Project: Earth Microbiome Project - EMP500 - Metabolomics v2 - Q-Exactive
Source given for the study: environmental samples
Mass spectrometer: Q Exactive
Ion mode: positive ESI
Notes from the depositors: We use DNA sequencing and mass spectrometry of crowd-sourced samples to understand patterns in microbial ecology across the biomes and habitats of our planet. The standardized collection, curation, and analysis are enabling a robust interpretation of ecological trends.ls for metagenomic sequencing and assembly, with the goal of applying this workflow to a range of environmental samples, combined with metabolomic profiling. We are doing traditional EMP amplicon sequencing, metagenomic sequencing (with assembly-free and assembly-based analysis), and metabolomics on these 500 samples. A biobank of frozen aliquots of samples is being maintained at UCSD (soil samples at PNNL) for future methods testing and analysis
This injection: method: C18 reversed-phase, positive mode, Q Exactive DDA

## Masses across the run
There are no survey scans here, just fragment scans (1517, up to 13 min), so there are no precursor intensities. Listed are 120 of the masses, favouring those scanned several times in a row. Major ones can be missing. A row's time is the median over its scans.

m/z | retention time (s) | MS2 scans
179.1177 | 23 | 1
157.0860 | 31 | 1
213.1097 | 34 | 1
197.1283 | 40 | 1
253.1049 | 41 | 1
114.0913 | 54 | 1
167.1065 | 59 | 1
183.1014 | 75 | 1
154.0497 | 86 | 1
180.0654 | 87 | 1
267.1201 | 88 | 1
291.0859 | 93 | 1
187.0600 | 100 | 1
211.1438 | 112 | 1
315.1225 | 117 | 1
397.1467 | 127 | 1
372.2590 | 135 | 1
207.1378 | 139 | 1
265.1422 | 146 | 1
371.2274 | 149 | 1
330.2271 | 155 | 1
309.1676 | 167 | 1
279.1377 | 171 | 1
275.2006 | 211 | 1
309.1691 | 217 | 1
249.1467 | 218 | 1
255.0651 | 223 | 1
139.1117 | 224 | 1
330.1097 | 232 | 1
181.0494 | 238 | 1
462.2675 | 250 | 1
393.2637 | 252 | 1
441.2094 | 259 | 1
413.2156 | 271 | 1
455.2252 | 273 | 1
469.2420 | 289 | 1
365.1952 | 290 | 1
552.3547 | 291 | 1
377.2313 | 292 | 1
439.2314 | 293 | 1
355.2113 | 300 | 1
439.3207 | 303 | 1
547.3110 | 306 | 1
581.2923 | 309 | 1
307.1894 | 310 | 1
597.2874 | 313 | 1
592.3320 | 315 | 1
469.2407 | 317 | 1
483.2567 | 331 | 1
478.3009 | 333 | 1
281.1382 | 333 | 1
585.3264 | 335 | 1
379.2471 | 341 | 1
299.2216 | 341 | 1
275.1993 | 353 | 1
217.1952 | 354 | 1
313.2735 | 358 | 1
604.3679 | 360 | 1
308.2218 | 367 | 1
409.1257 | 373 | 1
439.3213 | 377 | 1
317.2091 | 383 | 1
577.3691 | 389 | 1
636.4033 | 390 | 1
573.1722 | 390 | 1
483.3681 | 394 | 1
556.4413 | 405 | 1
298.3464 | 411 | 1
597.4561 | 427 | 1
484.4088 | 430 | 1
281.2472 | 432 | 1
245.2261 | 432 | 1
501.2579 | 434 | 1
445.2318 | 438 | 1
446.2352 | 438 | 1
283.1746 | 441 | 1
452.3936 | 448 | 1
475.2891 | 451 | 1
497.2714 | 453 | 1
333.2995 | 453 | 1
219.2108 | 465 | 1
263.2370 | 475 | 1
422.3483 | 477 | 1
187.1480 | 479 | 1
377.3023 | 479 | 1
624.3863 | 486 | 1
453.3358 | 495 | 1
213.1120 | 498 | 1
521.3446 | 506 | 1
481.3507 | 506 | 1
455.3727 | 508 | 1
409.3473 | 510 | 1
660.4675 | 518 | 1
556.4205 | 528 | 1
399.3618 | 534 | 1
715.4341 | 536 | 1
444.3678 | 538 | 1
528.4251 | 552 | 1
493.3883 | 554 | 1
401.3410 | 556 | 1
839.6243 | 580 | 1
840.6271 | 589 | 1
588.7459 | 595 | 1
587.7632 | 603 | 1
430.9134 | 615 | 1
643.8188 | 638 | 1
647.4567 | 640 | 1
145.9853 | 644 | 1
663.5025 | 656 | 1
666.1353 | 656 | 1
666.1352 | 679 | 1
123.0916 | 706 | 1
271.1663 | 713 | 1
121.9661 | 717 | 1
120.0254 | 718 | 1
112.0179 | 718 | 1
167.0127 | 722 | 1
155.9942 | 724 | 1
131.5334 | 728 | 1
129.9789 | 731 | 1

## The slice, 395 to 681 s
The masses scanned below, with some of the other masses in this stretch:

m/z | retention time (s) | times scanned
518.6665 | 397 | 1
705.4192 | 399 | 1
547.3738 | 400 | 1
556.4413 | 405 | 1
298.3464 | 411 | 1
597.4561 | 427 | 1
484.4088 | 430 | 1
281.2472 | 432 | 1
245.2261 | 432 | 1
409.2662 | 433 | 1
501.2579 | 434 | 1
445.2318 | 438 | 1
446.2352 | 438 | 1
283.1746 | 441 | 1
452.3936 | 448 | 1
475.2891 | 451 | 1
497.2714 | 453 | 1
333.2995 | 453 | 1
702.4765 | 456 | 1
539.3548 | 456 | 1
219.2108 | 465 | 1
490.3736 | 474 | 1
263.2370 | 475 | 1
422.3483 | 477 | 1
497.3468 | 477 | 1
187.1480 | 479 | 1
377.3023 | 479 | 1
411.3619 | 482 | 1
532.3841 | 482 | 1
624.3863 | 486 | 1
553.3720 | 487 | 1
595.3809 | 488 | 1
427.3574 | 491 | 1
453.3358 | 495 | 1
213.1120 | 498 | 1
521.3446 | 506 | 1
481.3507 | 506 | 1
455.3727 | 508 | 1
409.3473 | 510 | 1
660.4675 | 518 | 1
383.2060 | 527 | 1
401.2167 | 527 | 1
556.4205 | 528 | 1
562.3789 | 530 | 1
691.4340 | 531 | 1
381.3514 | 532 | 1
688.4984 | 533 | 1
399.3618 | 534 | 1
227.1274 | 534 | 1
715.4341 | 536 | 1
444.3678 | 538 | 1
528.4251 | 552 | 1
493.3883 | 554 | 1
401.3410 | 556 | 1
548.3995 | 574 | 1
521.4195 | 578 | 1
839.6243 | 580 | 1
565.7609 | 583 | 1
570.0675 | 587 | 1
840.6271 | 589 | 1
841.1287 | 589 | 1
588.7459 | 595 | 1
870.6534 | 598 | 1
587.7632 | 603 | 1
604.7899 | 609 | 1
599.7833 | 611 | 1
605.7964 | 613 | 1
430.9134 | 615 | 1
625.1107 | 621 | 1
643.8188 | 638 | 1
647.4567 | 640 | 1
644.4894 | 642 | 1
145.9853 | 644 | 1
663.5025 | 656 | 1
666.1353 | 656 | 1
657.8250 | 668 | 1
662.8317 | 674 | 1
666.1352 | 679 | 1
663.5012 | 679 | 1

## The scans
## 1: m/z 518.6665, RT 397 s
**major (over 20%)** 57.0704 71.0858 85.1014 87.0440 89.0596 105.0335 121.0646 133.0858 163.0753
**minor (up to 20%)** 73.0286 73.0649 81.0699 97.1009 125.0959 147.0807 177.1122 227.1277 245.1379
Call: Fragments with one fitting formula: 133.0858 C6H13O3+, 125.0959 C8H13O+, 121.0646 C8H9O+, 97.1009 C7H13+, 89.0596 C4H9O2+, 87.0440 C4H7O2+, 85.1014 C6H13+, 81.0699 C6H9+, 73.0649 C4H9O+, 73.0286 C3H5O2+, 71.0858 C5H11+, 57.0704 C4H9+.

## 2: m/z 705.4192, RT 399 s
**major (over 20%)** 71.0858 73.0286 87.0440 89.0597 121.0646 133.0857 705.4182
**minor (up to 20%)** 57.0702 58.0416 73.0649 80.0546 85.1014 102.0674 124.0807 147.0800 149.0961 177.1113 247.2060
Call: Tentative formulas, best first: C39H61O11+ 0.28. Fragments with one fitting formula: 149.0961 C10H13O+, 147.0800 C10H11O+, 133.0857 C6H13O3+, 121.0646 C8H9O+, 89.0597 C4H9O2+, 87.0440 C4H7O2+, 85.1014 C6H13+, 73.0649 C4H9O+, 73.0286 C3H5O2+, 71.0858 C5H11+, 57.0702 C4H9+.

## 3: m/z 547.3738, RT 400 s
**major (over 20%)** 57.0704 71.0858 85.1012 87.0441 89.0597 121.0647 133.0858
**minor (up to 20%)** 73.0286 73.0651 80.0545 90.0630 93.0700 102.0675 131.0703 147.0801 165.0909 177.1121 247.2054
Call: Fragments with one fitting formula: 165.0909 C10H13O2+, 133.0858 C6H13O3+, 131.0703 C6H11O3+, 121.0647 C8H9O+, 93.0700 C7H9+, 89.0597 C4H9O2+, 87.0441 C4H7O2+, 85.1012 C6H13+, 73.0651 C4H9O+, 73.0286 C3H5O2+, 71.0858 C5H11+, 57.0704 C4H9+.

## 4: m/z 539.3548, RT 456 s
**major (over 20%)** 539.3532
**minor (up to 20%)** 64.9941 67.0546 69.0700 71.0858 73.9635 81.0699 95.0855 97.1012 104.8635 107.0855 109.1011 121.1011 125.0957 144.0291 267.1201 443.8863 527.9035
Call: Tentative composition C28H52NaO8+.
Peaks:
- 67.0546 = C5H7+
- 69.0700 = C5H9+
- 71.0858 = C5H11+
- 81.0699 = C6H9+
- 95.0855 = C7H11+
- 97.1012 = C7H13+
- 107.0855 = C8H11+
- 109.1011 = C8H13+
- 121.1011 = C9H13+
- 125.0957 = C8H13O+
- 267.1201 = C12H20NaO5+
- 539.3532 = C28H52NaO8+ precursor

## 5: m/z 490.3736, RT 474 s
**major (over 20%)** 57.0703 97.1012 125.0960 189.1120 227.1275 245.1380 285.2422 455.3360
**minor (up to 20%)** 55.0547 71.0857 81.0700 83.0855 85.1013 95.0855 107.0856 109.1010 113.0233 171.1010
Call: Tentative composition C26H52NO7+.
Peaks:
- 55.0547 = C4H7+
- 57.0703 = C4H9+
- 71.0857 = C5H11+
- 81.0700 = C6H9+
- 83.0855 = C6H11+
- 85.1013 = C6H13+
- 95.0855 = C7H11+
- 97.1012 = C7H13+
- 107.0856 = C8H11+
- 109.1010 = C8H13+
- 113.0233 = C5H5O3+
- 125.0960 = C8H13O+
- 171.1010 = C9H15O3+
- 189.1120 = C9H17O4+
- 227.1275 = C12H19O4+
- 245.1380 = C12H21O5+
- 285.2422 = C17H33O3+
- 455.3360 = C26H47O6+

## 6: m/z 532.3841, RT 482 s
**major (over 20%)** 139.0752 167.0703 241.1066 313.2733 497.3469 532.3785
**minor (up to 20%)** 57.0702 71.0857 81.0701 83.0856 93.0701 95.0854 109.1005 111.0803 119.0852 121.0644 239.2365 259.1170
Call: Tentative composition C28H54NO8+.
Peaks:
- 57.0702 = C4H9+
- 71.0857 = C5H11+
- 81.0701 = C6H9+
- 83.0856 = C6H11+
- 93.0701 = C7H9+
- 95.0854 = C7H11+
- 109.1005 = C8H13+
- 111.0803 = C7H11O+
- 119.0852 = C9H11+
- 121.0644 = C8H9O+
- 139.0752 = C8H11O2+
- 167.0703 = C9H11O3+
- 239.2365 = C16H31O+
- 241.1066 = C12H17O5+
- 259.1170 = C12H19O6+
- 313.2733 = C19H37O3+
- 497.3469 = C28H49O7+
- 532.3785 = C28H54NO8+ precursor

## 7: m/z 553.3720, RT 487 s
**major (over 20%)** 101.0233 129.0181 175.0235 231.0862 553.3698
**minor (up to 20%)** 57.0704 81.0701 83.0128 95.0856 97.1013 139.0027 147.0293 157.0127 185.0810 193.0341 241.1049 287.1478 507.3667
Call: Fragments with one fitting formula: 129.0181 C5H5O4+, 101.0233 C4H5O3+, 97.1013 C7H13+, 95.0856 C7H11+, 83.0128 C4H3O2+, 81.0701 C6H9+, 57.0704 C4H9+.

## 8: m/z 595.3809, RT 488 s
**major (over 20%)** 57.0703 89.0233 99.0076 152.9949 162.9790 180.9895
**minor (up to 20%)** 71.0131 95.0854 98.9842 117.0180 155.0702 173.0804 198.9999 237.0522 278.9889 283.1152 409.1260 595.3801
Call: Tentative formulas, best first: C31H56NaO9+ 0.21. Fragments with one fitting formula: 155.0702 C8H11O3+, 117.0180 C4H5O4+, 99.0076 C4H3O3+, 95.0854 C7H11+, 89.0233 C3H5O3+, 57.0703 C4H9+.

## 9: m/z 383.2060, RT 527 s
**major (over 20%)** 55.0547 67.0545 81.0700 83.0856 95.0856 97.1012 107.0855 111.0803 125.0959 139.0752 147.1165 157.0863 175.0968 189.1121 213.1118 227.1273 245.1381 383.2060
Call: Tentative composition C20H31O7+. This scan alone may not settle the call.
Peaks:
- 55.0547 = C4H7+
- 67.0545 = C5H7+
- 81.0700 = C6H9+
- 83.0856 = C6H11+
- 95.0856 = C7H11+
- 97.1012 = C7H13+
- 107.0855 = C8H11+
- 111.0803 = C7H11O+
- 125.0959 = C8H13O+
- 139.0752 = C8H11O2+
- 147.1165 = C11H15+
- 157.0863 = C8H13O3+
- 175.0968 = C8H15O4+
- 189.1121 = C9H17O4+
- 213.1118 = C11H17O4+
- 227.1273 = C12H19O4+
- 245.1381 = C12H21O5+
- 383.2060 = C20H31O7+ precursor

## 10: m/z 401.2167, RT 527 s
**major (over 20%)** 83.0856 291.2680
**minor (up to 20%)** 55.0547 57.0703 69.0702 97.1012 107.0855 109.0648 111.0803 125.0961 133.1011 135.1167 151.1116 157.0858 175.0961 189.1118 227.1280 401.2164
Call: Tentative composition C20H33O8+. Much of the strong signal is not assigned to this ion.

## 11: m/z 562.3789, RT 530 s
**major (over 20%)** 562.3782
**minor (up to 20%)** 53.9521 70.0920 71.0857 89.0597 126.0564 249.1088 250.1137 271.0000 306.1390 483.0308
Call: Fragments with one fitting formula: 89.0597 C4H9O2+, 71.0857 C5H11+.

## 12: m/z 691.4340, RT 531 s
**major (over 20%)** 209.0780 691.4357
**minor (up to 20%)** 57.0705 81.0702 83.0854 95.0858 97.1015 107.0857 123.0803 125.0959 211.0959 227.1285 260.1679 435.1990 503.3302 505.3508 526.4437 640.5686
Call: Fragments with one fitting formula: 125.0959 C8H13O+, 123.0803 C8H11O+, 107.0857 C8H11+, 97.1015 C7H13+, 95.0858 C7H11+, 83.0854 C6H11+, 81.0702 C6H9+.

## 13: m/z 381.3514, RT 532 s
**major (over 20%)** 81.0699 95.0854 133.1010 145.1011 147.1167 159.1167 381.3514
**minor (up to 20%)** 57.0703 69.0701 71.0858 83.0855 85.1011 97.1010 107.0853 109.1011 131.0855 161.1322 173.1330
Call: Ion C28H45+, likely [M+H-2H2O]+ of C28H48O2; structure open.
Peaks:
- 57.0703 = C4H9+
- 69.0701 = C5H9+
- 71.0858 = C5H11+
- 81.0699 = C6H9+
- 83.0855 = C6H11+
- 85.1011 = C6H13+
- 95.0854 = C7H11+
- 97.1010 = C7H13+
- 107.0853 = C8H11+
- 109.1011 = C8H13+
- 131.0855 = C10H11+
- 133.1010 = C10H13+
- 145.1011 = C11H13+
- 147.1167 = C11H15+
- 159.1167 = C12H15+
- 161.1322 = C12H17+
- 173.1330 = C13H17+
- 381.3514 = C28H45+ precursor

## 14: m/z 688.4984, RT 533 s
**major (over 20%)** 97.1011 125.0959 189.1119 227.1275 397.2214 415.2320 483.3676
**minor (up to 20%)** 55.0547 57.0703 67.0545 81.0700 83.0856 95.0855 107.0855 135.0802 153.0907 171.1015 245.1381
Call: Tentative composition C37H70NO10+.
Peaks:
- 55.0547 = C4H7+
- 57.0703 = C4H9+
- 67.0545 = C5H7+
- 81.0700 = C6H9+
- 83.0856 = C6H11+
- 95.0855 = C7H11+
- 97.1011 = C7H13+
- 107.0855 = C8H11+
- 125.0959 = C8H13O+
- 135.0802 = C9H11O+
- 153.0907 = C9H13O2+
- 171.1015 = C9H15O3+
- 189.1119 = C9H17O4+
- 227.1275 = C12H19O4+
- 245.1381 = C12H21O5+
- 415.2320 = C21H35O8+
- 483.3676 = C28H51O6+

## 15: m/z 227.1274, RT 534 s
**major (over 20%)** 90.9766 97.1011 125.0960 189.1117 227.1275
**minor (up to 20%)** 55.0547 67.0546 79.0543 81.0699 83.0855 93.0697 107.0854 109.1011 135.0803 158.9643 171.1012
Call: The ion is C12H19O4+.
Peaks:
- 55.0547 = C4H7+
- 67.0546 = C5H7+
- 79.0543 = C6H7+
- 81.0699 = C6H9+
- 83.0855 = C6H11+
- 93.0697 = C7H9+
- 97.1011 = C7H13+
- 107.0854 = C8H11+
- 109.1011 = C8H13+
- 125.0960 = C8H13O+
- 135.0803 = C9H11O+
- 171.1012 = C9H15O3+
- 189.1117 = C9H17O4+
- 227.1275 = C12H19O4+ precursor

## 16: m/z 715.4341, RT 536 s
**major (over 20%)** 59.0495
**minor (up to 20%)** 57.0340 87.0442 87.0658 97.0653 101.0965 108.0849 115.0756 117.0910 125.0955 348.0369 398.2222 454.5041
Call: Fragments with one fitting formula: 117.0910 C6H13O2+, 115.0756 C6H11O2+, 101.0965 C6H13O+, 87.0442 C4H7O2+, 59.0495 C3H7O+, 57.0340 C3H5O+.

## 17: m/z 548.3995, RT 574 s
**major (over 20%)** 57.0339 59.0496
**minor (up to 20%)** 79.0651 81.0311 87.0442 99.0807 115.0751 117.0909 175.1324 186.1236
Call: Fragments with one fitting formula: 117.0909 C6H13O2+, 115.0751 C6H11O2+, 99.0807 C6H11O+, 87.0442 C4H7O2+, 59.0496 C3H7O+, 57.0339 C3H5O+.

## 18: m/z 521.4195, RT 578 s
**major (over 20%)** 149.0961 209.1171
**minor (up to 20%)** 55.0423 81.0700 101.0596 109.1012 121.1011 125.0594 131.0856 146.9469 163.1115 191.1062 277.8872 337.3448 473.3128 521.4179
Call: Tentative composition C32H57O5+.
Peaks:
- 81.0700 = C6H9+
- 101.0596 = C5H9O2+
- 109.1012 = C8H13+
- 121.1011 = C9H13+
- 125.0594 = C7H9O2+
- 131.0856 = C10H11+
- 149.0961 = C10H13O+
- 163.1115 = C11H15O+
- 191.1062 = C12H15O2+
- 209.1171 = C12H17O3+
- 521.4179 = C32H57O5+ precursor

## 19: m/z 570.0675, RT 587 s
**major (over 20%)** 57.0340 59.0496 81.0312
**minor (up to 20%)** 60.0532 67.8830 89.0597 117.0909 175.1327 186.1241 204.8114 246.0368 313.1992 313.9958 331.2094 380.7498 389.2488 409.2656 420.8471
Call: Fragments with one fitting formula: 117.0909 C6H13O2+, 89.0597 C4H9O2+, 59.0496 C3H7O+, 57.0340 C3H5O+.

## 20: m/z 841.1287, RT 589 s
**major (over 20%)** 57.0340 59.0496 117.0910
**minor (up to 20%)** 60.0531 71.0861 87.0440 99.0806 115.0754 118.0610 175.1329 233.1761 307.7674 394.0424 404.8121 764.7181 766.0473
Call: Fragments with one fitting formula: 117.0910 C6H13O2+, 115.0754 C6H11O2+, 99.0806 C6H11O+, 87.0440 C4H7O2+, 59.0496 C3H7O+, 57.0340 C3H5O+.

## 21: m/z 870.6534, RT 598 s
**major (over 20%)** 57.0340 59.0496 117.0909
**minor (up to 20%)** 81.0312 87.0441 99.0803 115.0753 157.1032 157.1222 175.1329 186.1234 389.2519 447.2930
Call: Fragments with one fitting formula: 157.1222 C9H17O2+, 117.0909 C6H13O2+, 115.0753 C6H11O2+, 99.0803 C6H11O+, 87.0441 C4H7O2+, 59.0496 C3H7O+, 57.0340 C3H5O+.

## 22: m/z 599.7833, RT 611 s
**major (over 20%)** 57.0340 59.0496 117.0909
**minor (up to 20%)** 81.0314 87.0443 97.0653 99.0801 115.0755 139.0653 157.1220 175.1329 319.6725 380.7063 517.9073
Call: Fragments with one fitting formula: 117.0909 C6H13O2+, 115.0755 C6H11O2+, 99.0801 C6H11O+, 87.0443 C4H7O2+, 59.0496 C3H7O+.

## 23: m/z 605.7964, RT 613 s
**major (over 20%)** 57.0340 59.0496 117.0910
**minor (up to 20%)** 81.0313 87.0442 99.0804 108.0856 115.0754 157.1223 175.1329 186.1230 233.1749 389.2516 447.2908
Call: Fragments with one fitting formula: 157.1223 C9H17O2+, 117.0910 C6H13O2+, 115.0754 C6H11O2+, 99.0804 C6H11O+, 87.0442 C4H7O2+, 59.0496 C3H7O+, 57.0340 C3H5O+.

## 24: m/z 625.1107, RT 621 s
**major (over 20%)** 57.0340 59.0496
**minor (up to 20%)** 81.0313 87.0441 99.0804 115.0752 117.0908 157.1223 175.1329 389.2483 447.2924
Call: Fragments with one fitting formula: 157.1223 C9H17O2+, 117.0908 C6H13O2+, 115.0752 C6H11O2+, 99.0804 C6H11O+, 87.0441 C4H7O2+, 59.0496 C3H7O+.

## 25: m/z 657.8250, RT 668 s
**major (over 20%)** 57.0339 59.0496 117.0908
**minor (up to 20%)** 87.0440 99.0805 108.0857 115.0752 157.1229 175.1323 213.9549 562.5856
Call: Fragments with one fitting formula: 117.0908 C6H13O2+, 115.0752 C6H11O2+, 99.0805 C6H11O+, 87.0440 C4H7O2+, 59.0496 C3H7O+, 57.0339 C3H5O+.

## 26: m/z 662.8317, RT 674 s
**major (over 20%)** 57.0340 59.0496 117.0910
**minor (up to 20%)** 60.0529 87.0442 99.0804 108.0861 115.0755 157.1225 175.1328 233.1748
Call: Fragments with one fitting formula: 117.0910 C6H13O2+, 115.0755 C6H11O2+, 99.0804 C6H11O+, 87.0442 C4H7O2+, 59.0496 C3H7O+.

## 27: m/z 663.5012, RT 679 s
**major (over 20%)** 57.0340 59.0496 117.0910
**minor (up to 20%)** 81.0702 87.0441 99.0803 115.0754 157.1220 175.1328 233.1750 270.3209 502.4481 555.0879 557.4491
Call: Fragments with one fitting formula: 157.1220 C9H17O2+, 117.0910 C6H13O2+, 115.0754 C6H11O2+, 99.0803 C6H11O+, 87.0441 C4H7O2+, 59.0496 C3H7O+.

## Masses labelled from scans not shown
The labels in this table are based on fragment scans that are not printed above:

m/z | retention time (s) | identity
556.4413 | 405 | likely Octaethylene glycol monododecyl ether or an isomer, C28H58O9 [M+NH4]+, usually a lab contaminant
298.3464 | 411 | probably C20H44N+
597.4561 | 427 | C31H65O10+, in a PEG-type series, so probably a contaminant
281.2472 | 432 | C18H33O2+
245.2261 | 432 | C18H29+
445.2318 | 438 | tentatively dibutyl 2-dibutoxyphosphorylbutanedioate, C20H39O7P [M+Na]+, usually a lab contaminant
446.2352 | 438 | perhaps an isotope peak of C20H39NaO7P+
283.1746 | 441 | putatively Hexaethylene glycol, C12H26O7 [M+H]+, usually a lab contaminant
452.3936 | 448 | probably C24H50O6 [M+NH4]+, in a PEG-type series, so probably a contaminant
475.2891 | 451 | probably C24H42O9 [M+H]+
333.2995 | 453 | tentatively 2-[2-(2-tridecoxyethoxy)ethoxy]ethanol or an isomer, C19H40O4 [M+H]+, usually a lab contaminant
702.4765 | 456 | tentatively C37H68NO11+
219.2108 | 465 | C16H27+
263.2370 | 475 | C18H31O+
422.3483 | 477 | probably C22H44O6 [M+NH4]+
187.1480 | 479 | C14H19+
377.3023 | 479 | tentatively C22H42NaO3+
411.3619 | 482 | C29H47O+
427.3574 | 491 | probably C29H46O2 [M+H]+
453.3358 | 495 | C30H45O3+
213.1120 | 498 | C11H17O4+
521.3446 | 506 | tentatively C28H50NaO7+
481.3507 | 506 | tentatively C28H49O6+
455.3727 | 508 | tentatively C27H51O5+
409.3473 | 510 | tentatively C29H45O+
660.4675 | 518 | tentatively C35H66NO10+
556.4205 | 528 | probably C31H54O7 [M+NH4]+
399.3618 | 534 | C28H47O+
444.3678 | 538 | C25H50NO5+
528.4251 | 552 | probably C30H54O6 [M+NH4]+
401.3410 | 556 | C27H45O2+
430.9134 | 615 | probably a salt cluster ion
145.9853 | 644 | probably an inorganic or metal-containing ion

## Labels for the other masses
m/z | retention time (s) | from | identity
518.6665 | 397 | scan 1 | unassigned
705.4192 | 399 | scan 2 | unassigned
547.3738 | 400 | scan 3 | unassigned
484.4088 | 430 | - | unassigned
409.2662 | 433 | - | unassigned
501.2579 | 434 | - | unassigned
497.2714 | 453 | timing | probably [M+Na]+ of the molecule that gives 475.2891 (C24H42O9)
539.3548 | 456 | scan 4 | tentatively C28H52NaO8+
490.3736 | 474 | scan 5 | tentatively C26H52NO7+
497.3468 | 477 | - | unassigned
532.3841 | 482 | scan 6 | tentatively C28H54NO8+
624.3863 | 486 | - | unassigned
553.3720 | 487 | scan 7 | unassigned
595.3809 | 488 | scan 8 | unassigned
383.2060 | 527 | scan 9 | tentatively C20H31O7+
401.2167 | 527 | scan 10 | tentatively C20H33O8+ (the spectrum may be mixed)
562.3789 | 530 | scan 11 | unassigned
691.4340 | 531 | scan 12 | unassigned
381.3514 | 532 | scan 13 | probably C28H48O2 [M+H-2H2O]+
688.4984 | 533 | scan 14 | tentatively C37H70NO10+
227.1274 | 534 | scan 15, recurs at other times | C12H19O4+ (perhaps background, or a peak's tail)
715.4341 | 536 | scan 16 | unassigned
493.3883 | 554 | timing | probably [M+H-H2O]+ of the molecule that gives 528.4251 (C30H54O6)
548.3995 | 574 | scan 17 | unassigned
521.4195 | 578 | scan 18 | tentatively C32H57O5+
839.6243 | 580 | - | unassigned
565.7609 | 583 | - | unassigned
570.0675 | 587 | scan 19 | unassigned
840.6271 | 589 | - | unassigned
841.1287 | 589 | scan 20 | unassigned
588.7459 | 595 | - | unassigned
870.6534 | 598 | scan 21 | unassigned
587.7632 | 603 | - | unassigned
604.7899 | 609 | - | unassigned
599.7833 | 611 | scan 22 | unassigned
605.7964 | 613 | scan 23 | unassigned
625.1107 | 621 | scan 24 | unassigned
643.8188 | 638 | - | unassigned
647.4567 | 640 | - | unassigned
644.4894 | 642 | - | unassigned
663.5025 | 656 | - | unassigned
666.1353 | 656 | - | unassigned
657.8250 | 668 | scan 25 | unassigned
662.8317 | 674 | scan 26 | unassigned
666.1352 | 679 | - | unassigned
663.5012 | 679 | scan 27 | unassigned

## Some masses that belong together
- At 451 s, 2 masses probably come from one molecule, C24H42O9: 475.2891 [M+H]+ and 497.2714 [M+Na]+.
- At 552 s, 2 masses probably come from one molecule, C30H54O6: 528.4251 [M+NH4]+ and 493.3883 [M+H-H2O]+.